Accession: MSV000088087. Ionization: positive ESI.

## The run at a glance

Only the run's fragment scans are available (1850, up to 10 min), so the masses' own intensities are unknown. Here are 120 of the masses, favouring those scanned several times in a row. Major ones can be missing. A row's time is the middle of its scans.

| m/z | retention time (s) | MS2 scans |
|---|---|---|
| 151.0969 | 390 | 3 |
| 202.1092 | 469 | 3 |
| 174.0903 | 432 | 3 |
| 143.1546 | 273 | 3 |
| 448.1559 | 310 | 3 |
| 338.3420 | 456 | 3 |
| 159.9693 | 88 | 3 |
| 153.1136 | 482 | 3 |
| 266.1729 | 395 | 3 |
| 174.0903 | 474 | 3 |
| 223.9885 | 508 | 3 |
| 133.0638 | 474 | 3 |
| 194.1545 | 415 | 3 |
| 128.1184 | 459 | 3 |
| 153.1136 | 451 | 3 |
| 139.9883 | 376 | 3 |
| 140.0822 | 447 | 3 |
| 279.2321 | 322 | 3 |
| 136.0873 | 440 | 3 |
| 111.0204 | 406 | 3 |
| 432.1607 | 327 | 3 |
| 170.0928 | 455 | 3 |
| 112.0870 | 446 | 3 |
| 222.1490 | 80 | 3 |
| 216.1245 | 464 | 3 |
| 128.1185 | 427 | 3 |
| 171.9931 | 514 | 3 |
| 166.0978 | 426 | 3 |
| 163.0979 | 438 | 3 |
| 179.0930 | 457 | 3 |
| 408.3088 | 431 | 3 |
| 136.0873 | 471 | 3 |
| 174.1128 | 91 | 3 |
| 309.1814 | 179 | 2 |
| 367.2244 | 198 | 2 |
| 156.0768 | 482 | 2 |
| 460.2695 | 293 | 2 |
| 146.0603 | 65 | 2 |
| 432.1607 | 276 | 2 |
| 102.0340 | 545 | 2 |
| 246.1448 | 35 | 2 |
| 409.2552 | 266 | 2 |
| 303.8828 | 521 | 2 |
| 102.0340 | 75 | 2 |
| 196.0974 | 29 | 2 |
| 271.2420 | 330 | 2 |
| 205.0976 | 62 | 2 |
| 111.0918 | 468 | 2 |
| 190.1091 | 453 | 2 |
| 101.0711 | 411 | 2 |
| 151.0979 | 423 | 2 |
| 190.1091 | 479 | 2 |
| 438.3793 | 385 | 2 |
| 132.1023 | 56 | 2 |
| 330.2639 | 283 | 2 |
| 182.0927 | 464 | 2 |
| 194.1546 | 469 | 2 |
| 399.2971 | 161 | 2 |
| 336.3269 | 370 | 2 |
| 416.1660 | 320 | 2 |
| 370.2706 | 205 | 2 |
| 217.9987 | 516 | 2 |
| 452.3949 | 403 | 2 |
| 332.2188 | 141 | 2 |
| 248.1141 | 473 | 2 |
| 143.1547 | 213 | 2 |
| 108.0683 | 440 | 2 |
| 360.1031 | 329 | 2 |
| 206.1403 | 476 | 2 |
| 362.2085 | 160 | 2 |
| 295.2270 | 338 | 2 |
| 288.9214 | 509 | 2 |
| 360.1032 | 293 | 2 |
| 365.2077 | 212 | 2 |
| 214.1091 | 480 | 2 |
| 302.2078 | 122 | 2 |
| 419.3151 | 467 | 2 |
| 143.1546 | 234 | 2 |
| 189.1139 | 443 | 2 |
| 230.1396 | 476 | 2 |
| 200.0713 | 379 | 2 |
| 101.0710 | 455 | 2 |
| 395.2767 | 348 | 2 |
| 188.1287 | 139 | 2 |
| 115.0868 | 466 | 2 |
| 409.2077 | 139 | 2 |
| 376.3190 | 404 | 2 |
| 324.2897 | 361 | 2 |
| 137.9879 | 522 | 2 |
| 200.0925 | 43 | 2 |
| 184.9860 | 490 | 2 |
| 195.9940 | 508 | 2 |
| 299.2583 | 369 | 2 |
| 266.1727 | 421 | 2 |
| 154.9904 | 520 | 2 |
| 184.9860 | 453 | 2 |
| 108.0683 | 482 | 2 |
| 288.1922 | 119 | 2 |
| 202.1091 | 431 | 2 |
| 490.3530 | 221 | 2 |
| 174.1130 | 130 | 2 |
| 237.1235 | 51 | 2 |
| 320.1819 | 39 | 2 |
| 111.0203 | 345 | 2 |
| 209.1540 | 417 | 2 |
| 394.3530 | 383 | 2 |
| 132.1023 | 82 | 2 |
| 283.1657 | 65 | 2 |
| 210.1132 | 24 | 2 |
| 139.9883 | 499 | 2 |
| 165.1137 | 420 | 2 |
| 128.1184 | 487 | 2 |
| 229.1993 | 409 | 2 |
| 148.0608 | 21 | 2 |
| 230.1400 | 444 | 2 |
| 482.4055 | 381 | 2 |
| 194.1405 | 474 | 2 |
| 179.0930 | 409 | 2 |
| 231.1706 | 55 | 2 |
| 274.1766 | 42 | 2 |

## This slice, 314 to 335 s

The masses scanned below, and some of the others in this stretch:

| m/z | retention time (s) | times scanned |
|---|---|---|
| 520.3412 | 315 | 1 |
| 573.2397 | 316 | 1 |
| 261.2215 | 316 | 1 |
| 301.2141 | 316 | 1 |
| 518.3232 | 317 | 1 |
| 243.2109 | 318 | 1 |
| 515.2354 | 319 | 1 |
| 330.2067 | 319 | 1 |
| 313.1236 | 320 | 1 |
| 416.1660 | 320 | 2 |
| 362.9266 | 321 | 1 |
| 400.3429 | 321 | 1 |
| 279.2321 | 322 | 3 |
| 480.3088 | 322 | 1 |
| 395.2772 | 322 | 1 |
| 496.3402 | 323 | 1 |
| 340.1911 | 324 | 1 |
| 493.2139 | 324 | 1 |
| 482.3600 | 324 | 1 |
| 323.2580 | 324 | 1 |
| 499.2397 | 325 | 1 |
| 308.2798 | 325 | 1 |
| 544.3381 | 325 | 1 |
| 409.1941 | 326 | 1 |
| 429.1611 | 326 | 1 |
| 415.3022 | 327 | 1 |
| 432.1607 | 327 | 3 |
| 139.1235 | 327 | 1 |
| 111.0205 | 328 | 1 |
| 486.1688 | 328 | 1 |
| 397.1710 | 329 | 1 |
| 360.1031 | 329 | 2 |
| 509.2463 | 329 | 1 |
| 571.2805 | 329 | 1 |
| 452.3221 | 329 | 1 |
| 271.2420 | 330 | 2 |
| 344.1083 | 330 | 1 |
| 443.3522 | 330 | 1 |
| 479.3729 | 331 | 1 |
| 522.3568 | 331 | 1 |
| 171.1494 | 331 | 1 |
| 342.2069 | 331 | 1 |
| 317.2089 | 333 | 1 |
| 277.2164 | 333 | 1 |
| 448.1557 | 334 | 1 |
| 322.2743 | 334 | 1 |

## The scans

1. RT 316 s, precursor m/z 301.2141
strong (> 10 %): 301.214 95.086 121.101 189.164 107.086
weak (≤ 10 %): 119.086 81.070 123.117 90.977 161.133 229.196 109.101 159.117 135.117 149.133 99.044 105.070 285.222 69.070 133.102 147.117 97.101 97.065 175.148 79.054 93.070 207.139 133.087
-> Best ion formula, uncertain: C18H30NaO2+. (p = 0.84).
Peaks:
301.214 precursor
229.196 C17H25+
207.139 C13H19O2+ (loss of C5H11Na)
189.164 C14H21+
175.148 C13H19+
161.133 C12H17+
159.117 C12H15+
149.133 C11H17+
147.117 C11H15+
135.117 C10H15+
133.102 C10H13+
123.117 C9H15+
121.101 C9H13+
119.086 C9H11+
109.101 C8H13+
107.086 C8H11+
105.070 C8H9+
99.044 C5H7O2+
97.101 C7H13+
97.065 C6H9O+
95.086 C7H11+
93.070 C7H9+
81.070 C6H9+
79.054 C6H7+
69.070 C5H9+

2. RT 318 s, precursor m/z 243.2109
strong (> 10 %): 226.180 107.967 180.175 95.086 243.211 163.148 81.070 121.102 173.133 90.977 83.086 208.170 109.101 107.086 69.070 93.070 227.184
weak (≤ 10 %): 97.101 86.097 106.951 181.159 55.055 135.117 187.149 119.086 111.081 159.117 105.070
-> Best ion formula, uncertain: C18H27+. May be an in-source fragment.

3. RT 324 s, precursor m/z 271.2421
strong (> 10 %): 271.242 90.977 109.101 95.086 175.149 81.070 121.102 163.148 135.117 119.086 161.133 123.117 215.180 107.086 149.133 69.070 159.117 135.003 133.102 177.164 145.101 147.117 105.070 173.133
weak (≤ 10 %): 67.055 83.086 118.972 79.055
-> The ion is C20H31+. (p = 1.00).
Peaks:
271.242 precursor
215.180 C16H23+ (loss of C4H8)
177.164 C13H21+ (loss of C7H10)
175.149 C13H19+ (loss of C7H12)
173.133 C13H17+ (loss of C7H14)
163.148 C12H19+
161.133 C12H17+
159.117 C12H15+
149.133 C11H17+
147.117 C11H15+
145.101 C11H13+
135.117 C10H15+
133.102 C10H13+
123.117 C9H15+
121.102 C9H13+
119.086 C9H11+
109.101 C8H13+
107.086 C8H11+
105.070 C8H9+
95.086 C7H11+
83.086 C6H11+
81.070 C6H9+
79.055 C6H7+
69.070 C5H9+
67.055 C5H7+

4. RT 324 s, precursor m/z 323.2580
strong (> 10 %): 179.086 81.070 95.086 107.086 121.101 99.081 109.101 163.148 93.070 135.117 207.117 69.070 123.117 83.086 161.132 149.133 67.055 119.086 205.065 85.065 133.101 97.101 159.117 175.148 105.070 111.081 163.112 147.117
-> The ion is C20H35O3+. (p = 1.00).
Peaks:
175.148 C13H19+
163.148 C12H19+
163.112 C11H15O+
161.132 C12H17+
159.117 C12H15+
149.133 C11H17+
147.117 C11H15+
135.117 C10H15+
133.101 C10H13+
123.117 C9H15+
121.101 C9H13+
119.086 C9H11+
111.081 C7H11O+
109.101 C8H13+
107.086 C8H11+
105.070 C8H9+
99.081 C6H11O+
97.101 C7H13+
95.086 C7H11+
93.070 C7H9+
85.065 C5H9O+
83.086 C6H11+
81.070 C6H9+
69.070 C5H9+
67.055 C5H7+

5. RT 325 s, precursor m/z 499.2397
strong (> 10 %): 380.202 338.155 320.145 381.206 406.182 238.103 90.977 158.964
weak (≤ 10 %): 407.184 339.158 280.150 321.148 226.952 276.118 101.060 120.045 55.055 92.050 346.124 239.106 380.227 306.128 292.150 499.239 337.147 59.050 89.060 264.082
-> [M+H]+ of C31H31FN2O3, probably CC(C)c1c(C(=O)Nc2ccccc2)c(-c2ccccc2)c(-c2ccc(F)cc2)n1CCCCC(=O)O. (p = 0.75). Class: Pyrroles.
Possible structures for C31H31FN2O3 [M+H]+ (probability):
0.75 CC(C)c1c(C(=O)Nc2ccccc2)c(-c2ccccc2)c(-c2ccc(F)cc2)n1CCCCC(=O)O
0.25 not listed
Peaks:
499.239 precursor
346.124 C22H17FNO2+
280.150 C19H19FN+
276.118 C19H15FN+
238.103 C16H13FN+
120.045 C7H6NO+ (piece *C(=O)Nc1ccccc1)
101.060 C5H9O2+ (piece *CCCCC(=O)O)
92.050 C6H6N+ (piece *Nc1ccccc1)
55.055 C4H7+

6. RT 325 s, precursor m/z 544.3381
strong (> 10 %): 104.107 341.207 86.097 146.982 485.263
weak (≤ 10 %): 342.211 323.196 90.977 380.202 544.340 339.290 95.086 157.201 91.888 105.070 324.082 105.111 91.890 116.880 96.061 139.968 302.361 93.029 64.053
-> A weak lead: LPC 18:1, C26H52NO7P, [M+Na]+. (p = 0.65).
Peaks:
544.340 precursor
485.263 C23H43NaO7P+ (loss of C3H9N)
339.290 C21H39O3+
146.982 C2H5NaO4P+
104.107 C5H14NO+
95.086 C7H11+
86.097 C5H12N+

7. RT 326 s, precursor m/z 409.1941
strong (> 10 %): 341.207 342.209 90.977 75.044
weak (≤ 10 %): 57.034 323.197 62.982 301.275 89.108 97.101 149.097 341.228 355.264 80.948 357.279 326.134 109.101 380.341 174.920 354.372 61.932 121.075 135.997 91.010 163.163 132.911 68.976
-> Small ions: 75.044 C3H7O2+, 57.034 C3H5O+. No confident formula. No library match.

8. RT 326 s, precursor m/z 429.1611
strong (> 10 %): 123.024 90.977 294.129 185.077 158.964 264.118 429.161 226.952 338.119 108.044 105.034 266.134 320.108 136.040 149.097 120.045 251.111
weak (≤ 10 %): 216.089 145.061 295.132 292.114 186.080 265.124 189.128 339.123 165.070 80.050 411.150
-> Small ions: 149.097 C10H13O+, 145.061 C5H9N2O3+, 108.044 C6H6NO+, 80.050 C5H6N+. No confident formula. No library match.

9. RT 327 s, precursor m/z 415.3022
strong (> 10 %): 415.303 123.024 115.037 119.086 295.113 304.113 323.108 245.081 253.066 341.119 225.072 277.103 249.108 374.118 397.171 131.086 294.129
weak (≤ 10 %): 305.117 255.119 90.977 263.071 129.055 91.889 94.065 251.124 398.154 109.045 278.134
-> Small ions: 131.086 C10H11+, 129.055 C6H9O3+, 119.086 C9H11+, 94.065 C6H8N+. No confident formula. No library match.

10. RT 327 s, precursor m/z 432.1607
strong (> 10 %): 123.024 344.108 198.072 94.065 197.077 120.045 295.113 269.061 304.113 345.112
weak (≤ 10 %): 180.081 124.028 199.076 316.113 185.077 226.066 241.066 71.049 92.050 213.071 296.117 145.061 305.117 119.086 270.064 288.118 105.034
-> Best ion formula, uncertain: C26H23FNO4+. (p = 0.67).
Possible structures (probability):
0.27 CC(C)C(=O)C1(C(=O)Nc2ccccc2)OC1(C(=O)c1ccc(F)cc1)c1ccccc1 as [M+H]+
0.04 CC(C)C1(O)OC(O)(c2ccc(F)cc2)C2(c3ccccc3)OC12C(=O)Nc1ccccc1 as [M+H-H2O]+
0.69 not listed
Peaks:
198.072 C13H9FN+
197.077 C14H10F+
185.077 C13H10F+
180.081 C13H10N+
123.024 C7H4FO+
120.045 C7H6NO+
94.065 C6H8N+
71.049 C4H7O+

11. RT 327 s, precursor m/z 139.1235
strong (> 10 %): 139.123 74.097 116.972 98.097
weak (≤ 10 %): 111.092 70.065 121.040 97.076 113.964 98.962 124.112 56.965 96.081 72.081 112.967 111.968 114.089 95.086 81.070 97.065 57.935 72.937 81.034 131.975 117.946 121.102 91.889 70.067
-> Best ion formula, uncertain: C8H15N2+. This spectrum alone may not be enough to confirm it. (p = 0.71).
Peaks:
139.123 precursor
111.092 C6H11N2+ (loss of C2H4)
98.097 C6H12N+ (loss of C2H3N)
97.076 C5H9N2+ (loss of C3H6)
96.081 C6H10N+ (loss of C2H5N)
95.086 C7H11+ (loss of CH4N2)
81.070 C6H9+ (loss of C2H6N2)
74.097 C4H12N+ (loss of C4H3N)
72.081 C4H10N+ (loss of C4H5N)
70.065 C4H8N+ (loss of C4H7N)

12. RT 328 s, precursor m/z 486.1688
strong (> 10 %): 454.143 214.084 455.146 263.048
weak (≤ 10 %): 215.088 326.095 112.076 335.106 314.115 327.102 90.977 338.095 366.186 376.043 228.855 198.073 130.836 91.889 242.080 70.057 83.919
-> Mass differences fit CH4O to 454.143. Small ions: 112.076 C6H10NO+. No confident formula. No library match.

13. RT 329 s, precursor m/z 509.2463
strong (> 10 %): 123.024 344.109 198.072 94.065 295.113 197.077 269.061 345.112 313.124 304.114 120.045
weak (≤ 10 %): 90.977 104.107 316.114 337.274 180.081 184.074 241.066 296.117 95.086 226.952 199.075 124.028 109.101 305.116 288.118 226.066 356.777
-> Small ions: 104.107 C5H14NO+, 94.065 C6H8N+. No confident formula. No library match.

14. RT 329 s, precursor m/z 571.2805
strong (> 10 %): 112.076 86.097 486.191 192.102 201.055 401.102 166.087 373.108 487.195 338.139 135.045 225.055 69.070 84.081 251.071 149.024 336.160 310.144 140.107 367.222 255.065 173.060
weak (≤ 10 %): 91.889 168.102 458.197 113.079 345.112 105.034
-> Ion C34H39N2O6+, likely [M+H]+ of C34H38N2O6; structure open. (p = 0.99). Class: Benzodioxoles.
Possible structures for C34H38N2O6 [M+H]+ (probability):
0.14 O=C(C1C=CC(c2ccc3c(c2)OCO3)C(C=Cc2ccc3c(c2)OCO3)C1C(=O)N1CCCCC1)N1CCCCC1
0.05 O=C(C1C=CC(c2ccc3c(c2)OCO3)C(C(=O)N2CCCCC2)C1C=Cc1ccc2c(c1)OCO2)N1CCCCC1
0.03 O=C(C=CC1C(C(=O)N2CCCCC2)C(C=Cc2ccc3c(c2)OCO3)C1c1ccc2c(c1)OCO2)N1CCCCC1
0.03 O=C(C=CC1C(C(=O)N2CCCCC2)C=CC(c2ccc3c(c2)OCO3)C1c1ccc2c(c1)OCO2)N1CCCCC1
0.75 not listed
Peaks:
486.191 C29H28NO6+ (loss of C5H11N)
458.197 C28H28NO5+
401.102 C24H17O6+
373.108 C23H17O5+
345.112 C22H17O4+
338.139 C20H20NO4+
336.160 C21H22NO3+
310.144 C19H20NO3+
255.065 C15H11O4+
251.071 C16H11O3+
225.055 C14H9O3+
201.055 C12H9O3+
192.102 C11H14NO2+
173.060 C11H9O2+
168.102 C9H14NO2+
166.087 C9H12NO2+
149.024 C8H5O3+
140.107 C8H14NO+
135.045 C8H7O2+
112.076 C6H10NO+
105.034 C7H5O+
86.097 C5H12N+
84.081 C5H10N+
69.070 C5H9+

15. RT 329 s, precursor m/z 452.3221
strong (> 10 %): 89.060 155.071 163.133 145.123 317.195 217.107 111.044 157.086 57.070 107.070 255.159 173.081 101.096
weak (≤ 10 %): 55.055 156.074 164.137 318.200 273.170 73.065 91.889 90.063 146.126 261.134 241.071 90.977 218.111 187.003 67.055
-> [M+NH4]+ of C22H42O8, probably Bis[2-(2-butoxyethoxy)ethyl] hexandioate, CCCCOCCOCCOC(=O)CCCCC(=O)OCCOCCOCCCC. (p = 0.70).
Possible structures for C22H42O8 [M+NH4]+ (probability):
0.70 Bis[2-(2-butoxyethoxy)ethyl] hexandioate, CCCCOCCOCCOC(=O)CCCCC(=O)OCCOCCOCCCC
0.03 bis[2-(2-butoxyethoxy)ethyl] 2-propylpropanedioate, CCCCOCCOCCOC(=O)C(CCC)C(=O)OCCOCCOCCCC
0.27 not listed
Peaks:
217.107 C10H17O5+
173.081 C8H13O4+
163.133 C8H19O3+ (piece *OCCOCCOCCCC)
157.086 C8H13O3+
155.071 C8H11O3+
145.123 C8H17O2+ (piece *CCOCCOCCCC)
111.044 C6H7O2+
107.070 C4H11O3+
101.096 C6H13O+ (piece *CCOCCCC)
89.060 C4H9O2+
73.065 C4H9O+ (piece *OCCCC)
57.070 C4H9+ (piece *CCCC)
55.055 C4H7+

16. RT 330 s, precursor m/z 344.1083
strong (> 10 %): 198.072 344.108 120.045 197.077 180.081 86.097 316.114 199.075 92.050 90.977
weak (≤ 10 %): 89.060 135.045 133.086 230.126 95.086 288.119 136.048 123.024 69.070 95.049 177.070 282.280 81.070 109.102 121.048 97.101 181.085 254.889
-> Mass differences fit CO to 316.114. Ranked ion formulas (unconfirmed): C15H23NO4PS+ 0.71. Top candidate: [M+H]+ of C15H22NO4PS. Under C15H23NO4PS+: fragment formulas: 316.114 C14H23NO3PS+, 180.081 C13H10N+, 177.070 C14H9+, 120.045 C7H6NO+, 95.086 C7H11+, 95.049 C6H7O+, 92.050 C6H6N+, 86.097 C5H12N+, 81.070 C6H9+, 69.070 C5H9+. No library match.

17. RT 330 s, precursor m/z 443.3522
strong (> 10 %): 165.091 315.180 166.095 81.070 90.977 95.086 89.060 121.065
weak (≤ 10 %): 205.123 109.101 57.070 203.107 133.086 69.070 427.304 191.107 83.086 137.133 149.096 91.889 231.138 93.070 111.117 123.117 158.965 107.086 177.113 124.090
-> Ion C29H47O3+, likely [M+H]+ of C29H46O3; structure open. (p = 0.79). Class: Prenol lipids.
Possible structures for C29H46O3 [M+H]+ (probability):
0.17 CC(C)=CCCC(C)=CCCC(C)=CCCC(C)(O)CCc1c(C)c(O)c(C)c(C)c1O
0.05 CC(C)=CCCC(C)=CCCC(C)=CCCC(C)(O)CCc1c(C)c(C)c(O)c(O)c1C
0.78 not listed
Peaks:
231.138 C15H19O2+
205.123 C13H17O2+
203.107 C13H15O2+
191.107 C12H15O2+
165.091 C10H13O2+
149.096 C10H13O+
137.133 C10H17+
121.065 C8H9O+
111.117 C8H15+
109.101 C8H13+
95.086 C7H11+
93.070 C7H9+
83.086 C6H11+
81.070 C6H9+
69.070 C5H9+
57.070 C4H9+

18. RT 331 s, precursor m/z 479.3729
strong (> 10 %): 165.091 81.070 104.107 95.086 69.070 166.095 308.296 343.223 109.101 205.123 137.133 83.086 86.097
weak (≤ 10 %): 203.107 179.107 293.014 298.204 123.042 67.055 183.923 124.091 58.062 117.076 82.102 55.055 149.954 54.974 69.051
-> Small ions: 137.133 C10H17+, 109.101 C8H13+, 104.107 C5H14NO+, 95.086 C7H11+, 86.097 C5H12N+, 83.086 C6H11+, 81.070 C6H9+, 69.070 C5H9+, 67.055 C5H7+, 55.055 C4H7+. Commonly read as 104.107 (choline), though other structures fit. No confident formula. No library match.

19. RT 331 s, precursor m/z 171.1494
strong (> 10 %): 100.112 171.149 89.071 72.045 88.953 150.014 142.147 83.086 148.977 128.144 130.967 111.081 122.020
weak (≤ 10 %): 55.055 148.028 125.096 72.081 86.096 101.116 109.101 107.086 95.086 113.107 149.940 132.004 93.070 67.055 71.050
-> Ion C9H19N2O+, likely [M+H]+ of C9H18N2O; structure open. (p = 0.84).
Peaks:
171.149 precursor
128.144 C8H18N+ (loss of HNCO)
125.096 C8H13O+ (loss of CH6N2)
113.107 C6H13N2+ (loss of C3H6O)
111.081 C7H11O+ (loss of C2H8N2)
109.101 C8H13+ (loss of CH6N2O)
107.086 C8H11+
100.112 C6H14N+ (loss of C3H5NO)
95.086 C7H11+ (loss of C2H8N2O)
93.070 C7H9+
89.071 C3H9N2O+ (loss of C6H10)
86.096 C5H12N+ (loss of C4H7NO)
83.086 C6H11+ (loss of C3H8N2O)
72.081 C4H10N+ (loss of C5H9NO)
72.045 C3H6NO+ (loss of C6H13N)
71.050 C4H7O+
67.055 C5H7+
55.055 C4H7+

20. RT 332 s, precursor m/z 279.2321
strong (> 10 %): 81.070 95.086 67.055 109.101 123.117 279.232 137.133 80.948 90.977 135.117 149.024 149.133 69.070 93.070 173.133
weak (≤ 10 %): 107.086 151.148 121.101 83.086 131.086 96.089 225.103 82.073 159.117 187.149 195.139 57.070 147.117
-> A weak lead: FA 18:2;O, C18H32O3, [M+H-H2O]+. (p = 0.54).
Peaks:
279.232 precursor
195.139 C12H19O2+ (loss of C6H12)
151.148 C11H19+
149.133 C11H17+
147.117 C11H15+
137.133 C10H17+
135.117 C10H15+
131.086 C10H11+
123.117 C9H15+
121.101 C9H13+
109.101 C8H13+
107.086 C8H11+
95.086 C7H11+
93.070 C7H9+
83.086 C6H11+
81.070 C6H9+
69.070 C5H9+
67.055 C5H7+
57.070 C4H9+

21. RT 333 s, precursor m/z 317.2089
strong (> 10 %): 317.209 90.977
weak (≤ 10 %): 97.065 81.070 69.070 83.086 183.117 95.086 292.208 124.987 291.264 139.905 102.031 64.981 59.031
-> Best ion formula, uncertain: C18H30NaO3+. A better scan would help confirm this.

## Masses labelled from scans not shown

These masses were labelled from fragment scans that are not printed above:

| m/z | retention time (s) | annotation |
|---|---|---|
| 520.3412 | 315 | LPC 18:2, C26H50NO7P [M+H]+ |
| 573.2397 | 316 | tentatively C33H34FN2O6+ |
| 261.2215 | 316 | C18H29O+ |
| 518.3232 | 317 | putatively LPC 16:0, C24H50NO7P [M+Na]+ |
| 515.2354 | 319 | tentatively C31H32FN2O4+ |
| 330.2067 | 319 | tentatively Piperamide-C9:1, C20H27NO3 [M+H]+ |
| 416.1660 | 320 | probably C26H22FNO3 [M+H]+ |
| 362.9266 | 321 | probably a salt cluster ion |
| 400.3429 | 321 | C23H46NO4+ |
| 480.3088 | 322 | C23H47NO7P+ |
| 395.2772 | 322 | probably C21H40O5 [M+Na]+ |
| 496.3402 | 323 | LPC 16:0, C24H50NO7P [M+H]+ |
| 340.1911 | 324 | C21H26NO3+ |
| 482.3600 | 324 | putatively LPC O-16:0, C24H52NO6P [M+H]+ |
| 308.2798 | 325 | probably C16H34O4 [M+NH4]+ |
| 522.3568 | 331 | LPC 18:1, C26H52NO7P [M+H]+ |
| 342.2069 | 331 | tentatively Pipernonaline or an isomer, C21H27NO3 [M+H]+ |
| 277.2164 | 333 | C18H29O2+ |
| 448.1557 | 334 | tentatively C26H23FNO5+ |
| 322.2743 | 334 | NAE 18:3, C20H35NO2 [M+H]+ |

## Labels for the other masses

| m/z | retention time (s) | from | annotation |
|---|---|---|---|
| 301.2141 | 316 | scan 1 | tentatively C18H30NaO2+ |
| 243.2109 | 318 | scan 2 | tentatively C18H27+ |
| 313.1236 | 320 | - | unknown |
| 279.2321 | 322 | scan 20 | tentatively FA 18:2;O, C18H32O3 [M+H-H2O]+ |
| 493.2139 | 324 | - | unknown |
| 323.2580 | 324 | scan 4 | C20H35O3+ |
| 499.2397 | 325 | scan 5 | likely CC(C)c1c(C(=O)Nc2ccccc2)c(-c2ccccc2)c(-c2ccc(F)cc2)n1CCCCC(=O)O, C31H31FN2O3 [M+H]+ |
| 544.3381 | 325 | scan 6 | tentatively LPC 18:1, C26H52NO7P [M+Na]+ |
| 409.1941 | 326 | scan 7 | unknown |
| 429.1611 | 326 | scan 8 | unknown |
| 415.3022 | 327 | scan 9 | unknown |
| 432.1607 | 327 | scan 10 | tentatively C26H23FNO4+ |
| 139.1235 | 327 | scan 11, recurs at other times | tentatively C8H15N2+ (perhaps background, or a peak's tail) |
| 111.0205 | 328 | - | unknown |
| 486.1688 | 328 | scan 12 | unknown |
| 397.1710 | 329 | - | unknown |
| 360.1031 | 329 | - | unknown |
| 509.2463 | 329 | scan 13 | unknown |
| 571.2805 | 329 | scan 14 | probably C34H38N2O6 [M+H]+ |
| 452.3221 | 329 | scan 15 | likely Bis[2-(2-butoxyethoxy)ethyl] hexandioate, C22H42O8 [M+NH4]+, usually a lab contaminant |
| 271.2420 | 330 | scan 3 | C20H31+ |
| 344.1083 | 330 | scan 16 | unknown |
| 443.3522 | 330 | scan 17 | probably C29H46O3 [M+H]+ |
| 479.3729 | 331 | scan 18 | unknown |
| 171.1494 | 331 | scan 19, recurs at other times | probably C9H18N2O [M+H]+ (perhaps background, or a peak's tail) |
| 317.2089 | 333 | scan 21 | tentatively C18H30NaO3+ |